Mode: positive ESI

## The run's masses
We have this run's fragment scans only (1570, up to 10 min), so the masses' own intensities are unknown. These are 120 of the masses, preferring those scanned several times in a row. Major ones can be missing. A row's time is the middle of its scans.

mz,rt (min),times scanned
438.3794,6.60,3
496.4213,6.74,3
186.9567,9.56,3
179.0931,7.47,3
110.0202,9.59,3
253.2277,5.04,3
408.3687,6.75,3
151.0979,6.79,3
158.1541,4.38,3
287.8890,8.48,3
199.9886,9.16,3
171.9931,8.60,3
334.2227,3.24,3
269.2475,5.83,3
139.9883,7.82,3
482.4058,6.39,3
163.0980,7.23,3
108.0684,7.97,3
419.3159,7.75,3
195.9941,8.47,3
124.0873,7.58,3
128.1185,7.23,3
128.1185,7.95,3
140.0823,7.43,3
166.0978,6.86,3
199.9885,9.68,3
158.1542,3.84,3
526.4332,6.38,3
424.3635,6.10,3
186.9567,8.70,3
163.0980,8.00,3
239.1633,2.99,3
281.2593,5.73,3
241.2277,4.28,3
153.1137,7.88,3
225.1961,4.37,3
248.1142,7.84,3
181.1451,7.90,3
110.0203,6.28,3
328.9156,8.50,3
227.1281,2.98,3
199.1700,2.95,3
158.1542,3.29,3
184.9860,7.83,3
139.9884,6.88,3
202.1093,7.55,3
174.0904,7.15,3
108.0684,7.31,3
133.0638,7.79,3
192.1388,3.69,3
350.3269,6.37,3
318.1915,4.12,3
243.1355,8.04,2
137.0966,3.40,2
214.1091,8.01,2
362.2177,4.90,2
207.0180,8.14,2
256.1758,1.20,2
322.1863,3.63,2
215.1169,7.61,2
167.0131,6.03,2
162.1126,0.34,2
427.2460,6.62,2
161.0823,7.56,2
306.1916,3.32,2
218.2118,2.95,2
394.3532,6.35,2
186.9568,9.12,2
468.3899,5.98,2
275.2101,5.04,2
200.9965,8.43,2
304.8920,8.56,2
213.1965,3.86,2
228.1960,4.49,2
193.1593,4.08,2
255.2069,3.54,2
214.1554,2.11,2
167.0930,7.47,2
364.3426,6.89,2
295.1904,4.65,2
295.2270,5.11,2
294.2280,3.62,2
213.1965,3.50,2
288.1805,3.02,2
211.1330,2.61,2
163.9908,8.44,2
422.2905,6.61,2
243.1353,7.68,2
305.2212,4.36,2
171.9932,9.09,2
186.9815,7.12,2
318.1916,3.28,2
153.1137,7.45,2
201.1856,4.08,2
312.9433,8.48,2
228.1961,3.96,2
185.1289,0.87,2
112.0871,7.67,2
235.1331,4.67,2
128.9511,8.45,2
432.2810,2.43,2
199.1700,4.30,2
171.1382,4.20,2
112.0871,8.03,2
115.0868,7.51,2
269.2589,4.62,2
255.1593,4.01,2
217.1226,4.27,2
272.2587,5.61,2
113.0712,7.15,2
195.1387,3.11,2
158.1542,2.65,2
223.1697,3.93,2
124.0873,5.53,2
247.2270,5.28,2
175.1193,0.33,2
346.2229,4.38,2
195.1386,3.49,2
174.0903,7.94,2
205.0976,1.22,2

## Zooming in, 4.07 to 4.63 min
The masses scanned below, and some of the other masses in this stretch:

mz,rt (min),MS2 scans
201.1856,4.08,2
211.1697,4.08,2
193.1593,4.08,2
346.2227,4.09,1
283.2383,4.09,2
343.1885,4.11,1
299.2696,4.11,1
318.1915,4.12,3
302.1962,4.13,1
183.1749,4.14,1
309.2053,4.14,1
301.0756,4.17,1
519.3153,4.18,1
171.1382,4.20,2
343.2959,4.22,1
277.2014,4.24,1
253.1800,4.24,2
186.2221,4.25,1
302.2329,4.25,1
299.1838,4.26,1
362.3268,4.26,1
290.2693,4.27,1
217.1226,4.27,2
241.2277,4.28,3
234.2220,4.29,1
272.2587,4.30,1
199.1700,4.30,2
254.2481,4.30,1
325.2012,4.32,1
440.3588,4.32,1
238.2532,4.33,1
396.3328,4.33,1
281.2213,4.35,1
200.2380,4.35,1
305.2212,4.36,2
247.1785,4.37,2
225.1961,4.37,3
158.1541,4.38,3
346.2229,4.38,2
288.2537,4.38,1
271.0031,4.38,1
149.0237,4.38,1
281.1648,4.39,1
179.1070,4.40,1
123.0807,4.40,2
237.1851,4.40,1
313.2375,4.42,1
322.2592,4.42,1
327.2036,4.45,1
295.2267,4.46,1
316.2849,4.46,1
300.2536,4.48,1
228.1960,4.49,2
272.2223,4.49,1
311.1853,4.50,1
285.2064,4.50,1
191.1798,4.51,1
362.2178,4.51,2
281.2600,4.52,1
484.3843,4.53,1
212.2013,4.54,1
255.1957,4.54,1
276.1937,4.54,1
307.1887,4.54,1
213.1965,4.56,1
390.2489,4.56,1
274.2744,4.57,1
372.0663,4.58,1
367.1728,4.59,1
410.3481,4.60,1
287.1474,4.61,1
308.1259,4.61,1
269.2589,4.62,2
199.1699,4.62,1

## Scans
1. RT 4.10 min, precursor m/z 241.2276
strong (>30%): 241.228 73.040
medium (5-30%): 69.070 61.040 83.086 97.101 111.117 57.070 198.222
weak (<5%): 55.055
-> Likely formula C14H28N2O ([M+H]+, ion C14H29N2O+). Estimated probability 0.89.
Chance of each structure for C14H28N2O [M+H]+:
8% 4-undecylimidazolidin-2-one, CCCCCCCCCCCC1CNC(=O)N1
7% 5,5-dipentyl-1,3-diazinan-2-one, CCCCCC1(CCCCC)CNC(=O)NC1
4% 4,5,6-tri(propan-2-yl)-1,3-diazepan-2-one, CC(C)C1CNC(=O)NC(C(C)C)C1C(C)C
3% CCCCCC1(CCCCC)CCNC(=O)N1 (in silico)
78% not listed
Fragment ions:
241.228 C14H29N2O+ precursor
198.222 C13H28N+ (HNCO lost)
111.117 C8H15+ (C6H14N2O lost)
97.101 C7H13+ (C7H16N2O lost)
83.086 C6H11+ (C8H18N2O lost)
73.040 C2H5N2O+ (C12H24 lost)
69.070 C5H9+ (C9H20N2O lost)
57.070 C4H9+ (C10H20N2O lost)
55.055 C4H7+ (C10H22N2O lost)

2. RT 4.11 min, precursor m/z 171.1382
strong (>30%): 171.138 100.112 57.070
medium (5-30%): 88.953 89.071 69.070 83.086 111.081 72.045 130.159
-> Likely formula C10H18O2 ([M+H]+, ion C10H19O2+). Estimated probability 0.89.
Fragment ions:
171.138 C10H19O2+ precursor
111.081 C7H11O+ (C3H8O lost)
83.086 C6H11+ (C4H8O2 lost)
69.070 C5H9+ (C5H10O2 lost)
57.070 C4H9+ (C6H10O2 lost)

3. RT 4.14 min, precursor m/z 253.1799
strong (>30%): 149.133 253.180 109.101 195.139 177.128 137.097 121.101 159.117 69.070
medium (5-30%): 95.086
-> Likely formula C15H24O3 ([M+H]+, ion C15H25O3+). Estimated probability 0.87.
Fragment ions:
253.180 C15H25O3+ precursor
195.139 C12H19O2+ (C3H6O lost)
177.128 C12H17O+ (C3H8O2 lost)
159.117 C12H15+
149.133 C11H17+ (C4H8O3 lost)
137.097 C9H13O+ (C6H12O2 lost)
121.101 C9H13+ (C6H12O3 lost)
109.101 C8H13+ (C7H12O3 lost)
95.086 C7H11+ (C8H14O3 lost)
69.070 C5H9+ (C10H16O3 lost)

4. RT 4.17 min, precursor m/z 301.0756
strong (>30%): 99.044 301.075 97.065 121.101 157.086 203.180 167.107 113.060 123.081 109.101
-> Tentative composition C18H15NaOP+. Another ion of the same compound would help confirm this.

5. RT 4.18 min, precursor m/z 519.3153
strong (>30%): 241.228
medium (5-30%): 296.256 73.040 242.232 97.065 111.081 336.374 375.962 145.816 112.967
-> Small ions: 111.081 C7H11O+, 97.065 C6H9O+, 73.040 C2H5N2O+. No formula scored well. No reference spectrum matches.

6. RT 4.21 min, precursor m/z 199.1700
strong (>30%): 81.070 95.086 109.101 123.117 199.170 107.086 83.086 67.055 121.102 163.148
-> The ion is C12H23O2+. Estimated probability 1.00.
Fragment ions:
199.170 C12H23O2+ precursor
163.148 C12H19+ (2 H2O lost)
123.117 C9H15+ (C3H8O2 lost)
121.102 C9H13+
109.101 C8H13+ (C4H10O2 lost)
107.086 C8H11+
95.086 C7H11+ (C5H12O2 lost)
83.086 C6H11+ (C6H12O2 lost)
81.070 C6H9+ (C6H14O2 lost)
67.055 C5H7+ (C7H16O2 lost)

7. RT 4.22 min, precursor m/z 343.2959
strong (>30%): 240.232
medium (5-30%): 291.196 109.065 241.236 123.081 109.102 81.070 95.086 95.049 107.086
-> The ion is C19H39N2O3+. Estimated probability 1.00. Class: Carboxylic acids and derivatives.
Fragment ions:
240.232 C15H30NO+ (C4H9NO2 lost)
123.081 C8H11O+
109.102 C8H13+
109.065 C7H9O+
107.086 C8H11+
95.086 C7H11+
95.049 C6H7O+
81.070 C6H9+

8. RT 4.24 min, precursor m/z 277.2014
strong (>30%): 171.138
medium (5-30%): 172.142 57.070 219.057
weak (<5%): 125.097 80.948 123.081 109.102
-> Tentatively 2-[2-(2-hydroxyethoxy)ethoxy]ethyl octanoate, CCCCCCCC(=O)OCCOCCOCCO (C14H28O5, [M+H]+). Estimated probability 0.63. Class: Fatty Acyls.
Chance of each structure for C14H28O5 [M+H]+:
63% 2-[2-(2-hydroxyethoxy)ethoxy]ethyl octanoate, CCCCCCCC(=O)OCCOCCOCCO
37% not listed
Fragment ions:
171.138 C10H19O2+ (C4H10O3 lost)
125.097 C8H13O+
57.070 C4H9+

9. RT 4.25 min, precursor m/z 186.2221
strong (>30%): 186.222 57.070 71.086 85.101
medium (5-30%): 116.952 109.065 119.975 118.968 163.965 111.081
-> The ion is C12H28N+. Estimated probability 1.00. Class: Organonitrogen compounds.
Fragment ions:
186.222 C12H28N+ precursor
85.101 C6H13+ (C6H15N lost)
71.086 C5H11+ (C7H17N lost)
57.070 C4H9+ (C8H19N lost)

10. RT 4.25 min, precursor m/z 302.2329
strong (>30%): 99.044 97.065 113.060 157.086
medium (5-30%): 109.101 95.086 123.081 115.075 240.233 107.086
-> The ion is C16H32NO4+. Estimated probability 0.97.
Fragment ions:
240.233 C15H30NO+ (CH2O3 lost)
157.086 C8H13O3+ (C8H19NO lost)
123.081 C8H11O+
115.075 C6H11O2+ (C10H21NO2 lost)
113.060 C6H9O2+ (C10H23NO2 lost)
109.101 C8H13+ (C8H19NO4 lost)
107.086 C8H11+
99.044 C5H7O2+
97.065 C6H9O+
95.086 C7H11+

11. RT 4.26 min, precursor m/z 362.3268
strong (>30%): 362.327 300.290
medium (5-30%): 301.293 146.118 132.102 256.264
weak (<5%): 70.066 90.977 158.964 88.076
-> Likely formula C20H43NO4 ([M+H]+, ion C20H44NO4+). Estimated probability 0.87. Class: Organonitrogen compounds. A better scan would help confirm this.
Chance of each structure for C20H43NO4 [M+H]+:
50% CCCCCCCCCCCCN(CCOCCO)CCOCCO
50% not listed
Fragment ions:
362.327 C20H44NO4+ precursor
300.290 C18H38NO2+ (C2H6O2 lost)
256.264 C16H34NO+ (C4H10O3 lost)
146.118 C7H16NO2+
132.102 C6H14NO2+
70.066 C4H8N+

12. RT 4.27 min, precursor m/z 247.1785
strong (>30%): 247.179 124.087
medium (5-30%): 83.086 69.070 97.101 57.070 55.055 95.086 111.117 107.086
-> Tentative composition C13H24N2NaO+. Another ion of the same compound would help confirm this. Estimated probability 0.72.
Fragment ions:
247.179 C13H24N2NaO+ precursor
111.117 C8H15+ (C5H9N2NaO lost)
107.086 C8H11+ (C5H13N2NaO lost)
97.101 C7H13+ (C6H11N2NaO lost)
95.086 C7H11+ (C6H13N2NaO lost)
83.086 C6H11+ (C7H13N2NaO lost)
69.070 C5H9+ (C8H15N2NaO lost)
57.070 C4H9+ (C9H15N2NaO lost)
55.055 C4H7+ (C9H17N2NaO lost)

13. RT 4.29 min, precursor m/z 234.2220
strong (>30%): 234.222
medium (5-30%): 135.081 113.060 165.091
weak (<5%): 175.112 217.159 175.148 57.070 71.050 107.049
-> Tentative composition C16H28N+. This spectrum alone may not be enough to confirm it.

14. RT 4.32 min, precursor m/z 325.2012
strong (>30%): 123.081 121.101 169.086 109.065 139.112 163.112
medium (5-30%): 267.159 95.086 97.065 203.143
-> The ion is C18H29O5+. Estimated probability 0.99.
Fragment ions:
267.159 C15H23O4+ (C3H6O lost)
203.143 C14H19O+ (C4H10O4 lost)
169.086 C9H13O3+ (C9H16O2 lost)
163.112 C11H15O+ (C7H14O4 lost)
139.112 C9H15O+ (C9H14O4 lost)
123.081 C8H11O+
121.101 C9H13+
109.065 C7H9O+
97.065 C6H9O+
95.086 C7H11+

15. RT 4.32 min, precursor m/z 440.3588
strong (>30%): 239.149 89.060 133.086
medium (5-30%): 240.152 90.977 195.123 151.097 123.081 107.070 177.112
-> Likely formula C22H46O7 ([M+NH4]+, ion C22H50NO7+). Estimated probability 0.93.
Chance of each structure for C22H46O7 [M+NH4]+:
21% OCCCCCCCCCCCCOCCOCCOCCOCCOCCO
5% CCCCCCCCCCC(O)COCCOCCOCCOCCOCCO
74% not listed
Fragment ions:
239.149 C10H23O6+
195.123 C8H19O5+
177.112 C8H17O4+
151.097 C6H15O4+
133.086 C6H13O3+
123.081 C8H11O+
107.070 C4H11O3+
89.060 C4H9O2+

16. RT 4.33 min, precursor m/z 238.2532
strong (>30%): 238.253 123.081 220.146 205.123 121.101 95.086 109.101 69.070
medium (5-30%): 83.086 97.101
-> Tentative composition C16H32N+. Another ion of the same compound would help confirm this.

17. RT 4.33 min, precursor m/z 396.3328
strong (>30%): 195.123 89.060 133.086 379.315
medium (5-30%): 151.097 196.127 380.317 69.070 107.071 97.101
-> Likely formula C20H42O6 ([M+NH4]+, ion C20H46NO6+). Estimated probability 0.91.
Chance of each structure for C20H42O6 [M+NH4]+:
11% OCCCCCCCCCCCCOCCOCCOCCOCCO
3% CCCCCCCCCCCC(O)OCCOCCOCCOCCO (in silico)
86% not listed
Fragment ions:
195.123 C8H19O5+
151.097 C6H15O4+
133.086 C6H13O3+
107.071 C4H11O3+
97.101 C7H13+
89.060 C4H9O2+
69.070 C5H9+

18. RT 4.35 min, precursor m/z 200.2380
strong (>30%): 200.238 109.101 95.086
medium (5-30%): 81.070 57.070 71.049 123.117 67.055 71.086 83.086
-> Tentative composition C13H30N+.

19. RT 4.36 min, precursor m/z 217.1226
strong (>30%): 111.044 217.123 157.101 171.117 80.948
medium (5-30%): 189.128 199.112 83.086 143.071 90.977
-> The ion is C14H17O2+. Estimated probability 0.99.
Fragment ions:
217.123 C14H17O2+ precursor
199.112 C14H15O+ (H2O lost)
189.128 C13H17O+ (CO lost)
171.117 C13H15+ (CH2O2 lost)
157.101 C12H13+ (C2H4O2 lost)
111.044 C6H7O2+ (C8H10 lost)
83.086 C6H11+ (C8H6O2 lost)

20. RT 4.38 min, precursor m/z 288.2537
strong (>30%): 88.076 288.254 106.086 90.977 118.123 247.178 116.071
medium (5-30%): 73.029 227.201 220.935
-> The ion is C16H34NO3+. Estimated probability 1.00.
Chance of each structure for C16H33NO3 [M+H]+:
24% Lauryl diethanolamide, CCCCCCCCCCCC(=O)N(CCO)CCO
76% not listed
Fragment ions:
288.254 C16H34NO3+ precursor
227.201 C14H27O2+ (C2H7NO lost)
118.123 C6H16NO+ (C10H18O2 lost)
116.071 C5H10NO2+ (C11H24O lost)
106.086 C4H12NO2+ (C12H22O lost)
88.076 C4H10NO+
73.029 C3H5O2+

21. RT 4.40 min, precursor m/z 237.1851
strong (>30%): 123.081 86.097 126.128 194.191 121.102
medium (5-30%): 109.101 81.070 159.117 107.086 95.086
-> Small ions: 123.081 C8H11O+, 121.102 C9H13+, 109.101 C8H13+, 107.086 C8H11+, 95.086 C7H11+, 86.097 C5H12N+, 81.070 C6H9+. No formula scored well. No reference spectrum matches.

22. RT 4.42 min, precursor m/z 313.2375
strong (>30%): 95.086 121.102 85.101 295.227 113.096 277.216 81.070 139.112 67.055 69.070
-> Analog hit: FA 18:1;O2 | [M+H-H2O]+ | delta +15.9949 | +O. Ion formula C18H33O4+. The link is tentative.
Fragment ions:
295.227 C18H31O3+ (H2O lost)
277.216 C18H29O2+ (2 H2O lost)
139.112 C9H15O+ (C9H18O3 lost)
121.102 C9H13+ (C9H20O4 lost)
113.096 C7H13O+
95.086 C7H11+
85.101 C6H13+
81.070 C6H9+
69.070 C5H9+
67.055 C5H7+

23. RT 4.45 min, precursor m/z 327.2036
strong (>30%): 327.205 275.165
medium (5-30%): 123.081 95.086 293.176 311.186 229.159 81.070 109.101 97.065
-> Tentative composition C18H28N2NaO2+. Another ion of the same compound would help confirm this. Estimated probability 0.68.
Fragment ions:
327.205 C18H28N2NaO2+ precursor
311.186 C18H26NNaO2+•
229.159 C16H21O+ (C2H7N2NaO lost)
123.081 C8H11O+
109.101 C8H13+
97.065 C6H9O+
95.086 C7H11+
81.070 C6H9+

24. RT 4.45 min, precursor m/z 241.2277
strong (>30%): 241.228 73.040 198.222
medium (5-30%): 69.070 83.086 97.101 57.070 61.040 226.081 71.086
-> The ion is C14H29N2O+. Estimated probability 0.98.
Fragment ions:
241.228 C14H29N2O+ precursor
198.222 C13H28N+ (HNCO lost)
97.101 C7H13+ (C7H16N2O lost)
83.086 C6H11+ (C8H18N2O lost)
73.040 C2H5N2O+ (C12H24 lost)
71.086 C5H11+ (C9H18N2O lost)
69.070 C5H9+ (C9H20N2O lost)
57.070 C4H9+ (C10H20N2O lost)

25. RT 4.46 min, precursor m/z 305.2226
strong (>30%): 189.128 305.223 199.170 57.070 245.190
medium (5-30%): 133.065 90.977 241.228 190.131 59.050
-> The ion is C18H29N2O2+. Estimated probability 0.91.
Fragment ions:
305.223 C18H29N2O2+ precursor
245.190 C17H25O+ (CH4N2O lost)
199.170 C12H23O2+ (C6H6N2 lost)
189.128 C13H17O+ (C5H12N2O lost)
133.065 C9H9O+ (C9H20N2O lost)
59.050 C3H7O+
57.070 C4H9+

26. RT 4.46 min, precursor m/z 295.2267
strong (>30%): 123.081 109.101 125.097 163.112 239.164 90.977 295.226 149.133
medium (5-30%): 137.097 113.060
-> The ion is C18H31O3+. Estimated probability 0.97.
Fragment ions:
295.226 C18H31O3+ precursor
239.164 C14H23O3+ (C4H8 lost)
163.112 C11H15O+ (C7H16O2 lost)
149.133 C11H17+ (C7H14O3 lost)
137.097 C9H13O+ (C9H18O2 lost)
125.097 C8H13O+ (C10H18O2 lost)
123.081 C8H11O+ (C10H20O2 lost)
113.060 C6H9O2+ (C12H22O lost)
109.101 C8H13+ (C10H18O3 lost)

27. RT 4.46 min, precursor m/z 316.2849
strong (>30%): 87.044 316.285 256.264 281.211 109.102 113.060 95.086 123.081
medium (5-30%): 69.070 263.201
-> Tentative composition C18H38NO3+. Estimated probability 0.86.
Fragment ions:
316.285 C18H38NO3+ precursor
256.264 C16H34NO+ (C2H4O2 lost)
123.081 C8H11O+
113.060 C6H9O2+
109.102 C8H13+
95.086 C7H11+
87.044 C4H7O2+
69.070 C5H9+

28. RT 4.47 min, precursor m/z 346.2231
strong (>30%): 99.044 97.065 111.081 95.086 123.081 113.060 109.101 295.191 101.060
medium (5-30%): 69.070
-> Likely formula C17H28O6 ([M+NH4]+, ion C17H32NO6+). Estimated probability 0.95.
Fragment ions:
123.081 C8H11O+
113.060 C6H9O2+
111.081 C7H11O+
109.101 C8H13+
101.060 C5H9O2+
99.044 C5H7O2+
97.065 C6H9O+
95.086 C7H11+
69.070 C5H9+

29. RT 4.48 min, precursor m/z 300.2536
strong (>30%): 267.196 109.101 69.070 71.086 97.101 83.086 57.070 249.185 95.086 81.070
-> The ion is C17H34NO3+. Estimated probability 0.99.
Fragment ions:
109.101 C8H13+ (C9H21NO3 lost)
97.101 C7H13+
95.086 C7H11+
83.086 C6H11+
81.070 C6H9+
71.086 C5H11+
69.070 C5H9+
57.070 C4H9+

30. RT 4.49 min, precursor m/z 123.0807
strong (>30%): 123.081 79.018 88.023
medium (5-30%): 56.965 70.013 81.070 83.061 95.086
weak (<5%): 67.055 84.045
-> Likely formula C8H10O ([M+H]+, ion C8H11O+). Estimated probability 0.99.
Fragment ions:
123.081 C8H11O+ precursor
95.086 C7H11+ (CO lost)
81.070 C6H9+ (C2H2O lost)
79.018 C5H3O+ (C3H8 lost)
67.055 C5H7+ (C3H4O lost)

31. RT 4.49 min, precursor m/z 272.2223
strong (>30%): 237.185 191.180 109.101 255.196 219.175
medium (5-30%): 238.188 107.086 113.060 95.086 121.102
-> Likely formula C15H26O3 ([M+NH4]+, ion C15H30NO3+). Estimated probability 0.99.
Fragment ions:
255.196 C15H27O3+ (NH3 lost)
237.185 C15H25O2+ (H2O + NH3 lost)
219.175 C15H23O+ (2 H2O + NH3 lost)
191.180 C14H23+
121.102 C9H13+
113.060 C6H9O2+ (C9H21NO lost)
109.101 C8H13+ (C7H17NO3 lost)
107.086 C8H11+
95.086 C7H11+ (C8H19NO3 lost)

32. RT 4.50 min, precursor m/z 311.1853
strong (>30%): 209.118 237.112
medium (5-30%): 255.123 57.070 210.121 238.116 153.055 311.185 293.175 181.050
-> The ion is C17H27O5+. Estimated probability 0.99.
Fragment ions:
311.185 C17H27O5+ precursor
293.175 C17H25O4+ (H2O lost)
255.123 C13H19O5+ (C4H8 lost)
237.112 C13H17O4+ (C4H10O lost)
209.118 C12H17O3+ (C5H10O2 lost)
181.050 C9H9O4+ (C8H18O lost)
153.055 C8H9O3+ (C9H18O2 lost)
57.070 C4H9+

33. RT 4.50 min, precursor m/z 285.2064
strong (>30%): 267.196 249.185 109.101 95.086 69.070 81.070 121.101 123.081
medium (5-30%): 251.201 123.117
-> Likely formula C16H28O4 ([M+H]+, ion C16H29O4+). Estimated probability 0.77.
Fragment ions:
267.196 C16H27O3+ (H2O lost)
249.185 C16H25O2+ (2 H2O lost)
123.117 C9H15+ (C7H14O4 lost)
123.081 C8H11O+ (C8H18O3 lost)
121.101 C9H13+ (C7H16O4 lost)
109.101 C8H13+ (C8H16O4 lost)
95.086 C7H11+ (C9H18O4 lost)
81.070 C6H9+
69.070 C5H9+

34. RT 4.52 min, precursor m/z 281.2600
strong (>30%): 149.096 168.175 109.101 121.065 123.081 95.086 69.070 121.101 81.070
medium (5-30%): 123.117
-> Small ions: 168.175 C11H22N+, 123.117 C9H15+, 123.081 C8H11O+, 121.101 C9H13+, 109.101 C8H13+, 95.086 C7H11+, 81.070 C6H9+, 69.070 C5H9+. No formula scored well. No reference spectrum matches.

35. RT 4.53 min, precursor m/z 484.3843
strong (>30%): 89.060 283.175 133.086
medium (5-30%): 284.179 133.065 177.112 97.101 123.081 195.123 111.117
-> Likely formula C24H50O8 ([M+NH4]+, ion C24H54NO8+). Estimated probability 0.93.
Chance of each structure for C24H50O8 [M+NH4]+:
26% OCCCCCCCCCCCCOCCOCCOCCOCCOCCOCCO
6% CCCCCCCCCCC(O)COCCOCCOCCOCCOCCOCCO
68% not listed
Fragment ions:
283.175 C12H27O7+
195.123 C8H19O5+
177.112 C8H17O4+
133.086 C6H13O3+
133.065 C9H9O+
123.081 C8H11O+
111.117 C8H15+
97.101 C7H13+
89.060 C4H9O2+

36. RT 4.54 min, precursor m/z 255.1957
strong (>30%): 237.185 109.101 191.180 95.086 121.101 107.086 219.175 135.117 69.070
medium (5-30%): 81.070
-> Appears at about the same time as scan 31, and together they fit one molecule, C15H26O3, as [M+NH4]+ there and [M+H]+ here. That would make the ion C15H27O3+.
Fragment ions:
237.185 C15H25O2+ (H2O lost)
219.175 C15H23O+ (2 H2O lost)
191.180 C14H23+ (CH2O2 + H2O lost)
135.117 C10H15+ (C5H12O3 lost)
121.101 C9H13+ (C6H14O3 lost)
109.101 C8H13+ (C7H14O3 lost)
107.086 C8H11+ (C7H16O3 lost)
95.086 C7H11+ (C8H16O3 lost)
81.070 C6H9+ (C9H18O3 lost)
69.070 C5H9+ (C10H18O3 lost)

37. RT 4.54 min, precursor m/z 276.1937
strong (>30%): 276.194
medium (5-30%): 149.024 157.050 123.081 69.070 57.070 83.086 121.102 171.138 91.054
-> Tentative composition C15H27NNaO2+. Another ion of the same compound would help confirm this. Estimated probability 0.76.
Fragment ions:
276.194 C15H27NNaO2+ precursor
171.138 C10H19O2+ (C5H8NNa lost)
123.081 C8H11O+ (C7H16NNaO lost)
121.102 C9H13+ (C6H14NNaO2 lost)
91.054 C7H7+
83.086 C6H11+ (C9H16NNaO2 lost)
69.070 C5H9+
57.070 C4H9+

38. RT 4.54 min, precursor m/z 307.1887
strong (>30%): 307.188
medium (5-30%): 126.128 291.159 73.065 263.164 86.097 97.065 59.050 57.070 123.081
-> Appears at about the same time as scan 33, and together they fit one molecule, C16H28O4, as [M+H]+ there and [M+Na]+ here. Going by this scan only: Small ions: 126.128 C8H16N+, 123.081 C8H11O+, 97.065 C6H9O+, 86.097 C5H12N+, 73.065 C4H9O+, 59.050 C3H7O+, 57.070 C4H9+. No formula scored well. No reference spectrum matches.

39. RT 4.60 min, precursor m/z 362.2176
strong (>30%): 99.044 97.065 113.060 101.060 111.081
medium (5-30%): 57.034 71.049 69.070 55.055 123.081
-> Likely formula C17H28O7 ([M+NH4]+, ion C17H32NO7+). Estimated probability 0.84.
Fragment ions:
123.081 C8H11O+
113.060 C6H9O2+
111.081 C7H11O+
101.060 C5H9O2+
99.044 C5H7O2+
97.065 C6H9O+
71.049 C4H7O+
69.070 C5H9+
57.034 C3H5O+
55.055 C4H7+

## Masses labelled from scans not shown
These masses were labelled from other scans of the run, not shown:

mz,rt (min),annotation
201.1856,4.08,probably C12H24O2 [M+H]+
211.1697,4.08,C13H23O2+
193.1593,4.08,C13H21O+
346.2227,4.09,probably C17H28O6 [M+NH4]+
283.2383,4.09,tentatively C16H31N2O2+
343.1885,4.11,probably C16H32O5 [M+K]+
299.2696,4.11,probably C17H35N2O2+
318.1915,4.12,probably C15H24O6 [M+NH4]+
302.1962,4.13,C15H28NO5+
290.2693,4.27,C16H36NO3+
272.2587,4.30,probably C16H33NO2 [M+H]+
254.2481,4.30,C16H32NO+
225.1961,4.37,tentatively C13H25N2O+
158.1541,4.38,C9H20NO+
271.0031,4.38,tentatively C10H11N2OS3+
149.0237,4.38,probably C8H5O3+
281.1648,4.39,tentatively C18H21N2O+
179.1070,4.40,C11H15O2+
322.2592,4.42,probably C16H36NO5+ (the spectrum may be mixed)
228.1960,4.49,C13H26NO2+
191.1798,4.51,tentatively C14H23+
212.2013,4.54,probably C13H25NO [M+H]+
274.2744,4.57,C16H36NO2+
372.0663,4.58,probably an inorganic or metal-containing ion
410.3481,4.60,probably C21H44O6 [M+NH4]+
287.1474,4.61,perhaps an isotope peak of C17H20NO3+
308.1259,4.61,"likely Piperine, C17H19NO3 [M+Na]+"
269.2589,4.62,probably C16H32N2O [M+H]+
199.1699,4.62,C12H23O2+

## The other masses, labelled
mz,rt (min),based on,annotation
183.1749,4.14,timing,probably [M+H-H2O]+ of the molecule that gives 201.1856 (C12H24O2)
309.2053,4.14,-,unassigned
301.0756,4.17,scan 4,tentatively C18H15NaOP+
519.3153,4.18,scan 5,unassigned
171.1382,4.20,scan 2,probably C10H18O2 [M+H]+
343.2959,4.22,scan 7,C19H39N2O3+
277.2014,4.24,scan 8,"tentatively 2-[2-(2-hydroxyethoxy)ethoxy]ethyl octanoate, C14H28O5 [M+H]+, usually a lab contaminant"
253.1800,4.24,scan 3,probably C15H24O3 [M+H]+
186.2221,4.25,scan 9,C12H28N+
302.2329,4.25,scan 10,C16H32NO4+
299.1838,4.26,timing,"probably [M+Na]+ of the molecule that gives 277.2014 (tentatively 2-[2-(2-hydroxyethoxy)ethoxy]ethyl octanoate), usually a lab contaminant"
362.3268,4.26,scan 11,probably C20H43NO4 [M+H]+
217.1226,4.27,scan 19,C14H17O2+
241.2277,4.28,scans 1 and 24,probably C14H28N2O [M+H]+
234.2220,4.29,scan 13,tentatively C16H28N+
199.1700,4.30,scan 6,C12H23O2+
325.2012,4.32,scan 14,C18H29O5+
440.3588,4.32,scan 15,probably C22H46O7 [M+NH4]+
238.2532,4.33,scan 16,tentatively C16H32N+
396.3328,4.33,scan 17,probably C20H42O6 [M+NH4]+
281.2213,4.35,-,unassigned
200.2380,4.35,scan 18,tentatively C13H30N+
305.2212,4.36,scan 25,C18H29N2O2+
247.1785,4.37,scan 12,tentatively C13H24N2NaO+
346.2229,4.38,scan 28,probably C17H28O6 [M+NH4]+
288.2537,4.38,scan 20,C16H34NO3+
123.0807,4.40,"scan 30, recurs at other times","probably C8H10O [M+H]+ (perhaps background, or a peak's tail)"
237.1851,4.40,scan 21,unassigned
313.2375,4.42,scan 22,C18H33O4+
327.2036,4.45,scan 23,tentatively C18H28N2NaO2+
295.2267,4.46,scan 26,C18H31O3+
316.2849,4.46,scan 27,tentatively C18H38NO3+
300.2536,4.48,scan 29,C17H34NO3+
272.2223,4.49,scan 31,probably C15H26O3 [M+NH4]+
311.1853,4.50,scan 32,C17H27O5+
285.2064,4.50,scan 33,probably C16H28O4 [M+H]+
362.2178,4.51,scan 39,probably C17H28O7 [M+NH4]+
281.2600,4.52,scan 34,unassigned
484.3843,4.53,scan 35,probably C24H50O8 [M+NH4]+
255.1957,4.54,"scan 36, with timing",probably [M+H]+ of the molecule that gives 272.2223 (C15H26O3)
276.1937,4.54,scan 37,tentatively C15H27NNaO2+
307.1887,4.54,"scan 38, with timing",probably [M+Na]+ of the molecule that gives 285.2064 (C16H28O4)
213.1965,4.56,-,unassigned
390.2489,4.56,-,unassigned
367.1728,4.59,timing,probably [M+Na]+ of the molecule that gives 362.2178 (C17H28O7)

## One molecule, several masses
- At 4.08 min, 2 masses probably come from one molecule, C12H24O2: 201.1856 [M+H]+ and 183.1749 [M+H-H2O]+.
- At 4.24 min, 2 masses probably come from one molecule, tentatively 2-[2-(2-hydroxyethoxy)ethoxy]ethyl octanoate (C14H28O5), usually a lab contaminant: 277.2014 [M+H]+ and 299.1838 [M+Na]+.
- At 4.49 min, 2 masses probably come from one molecule, C15H26O3: 272.2223 [M+NH4]+ and 255.1957 [M+H]+.
- At 4.50 min, 2 masses probably come from one molecule, C16H28O4: 285.2064 [M+H]+ and 307.1887 [M+Na]+.
- At 4.51 min, 2 masses probably come from one molecule, C17H28O7: 362.2178 [M+NH4]+ and 367.1728 [M+Na]+.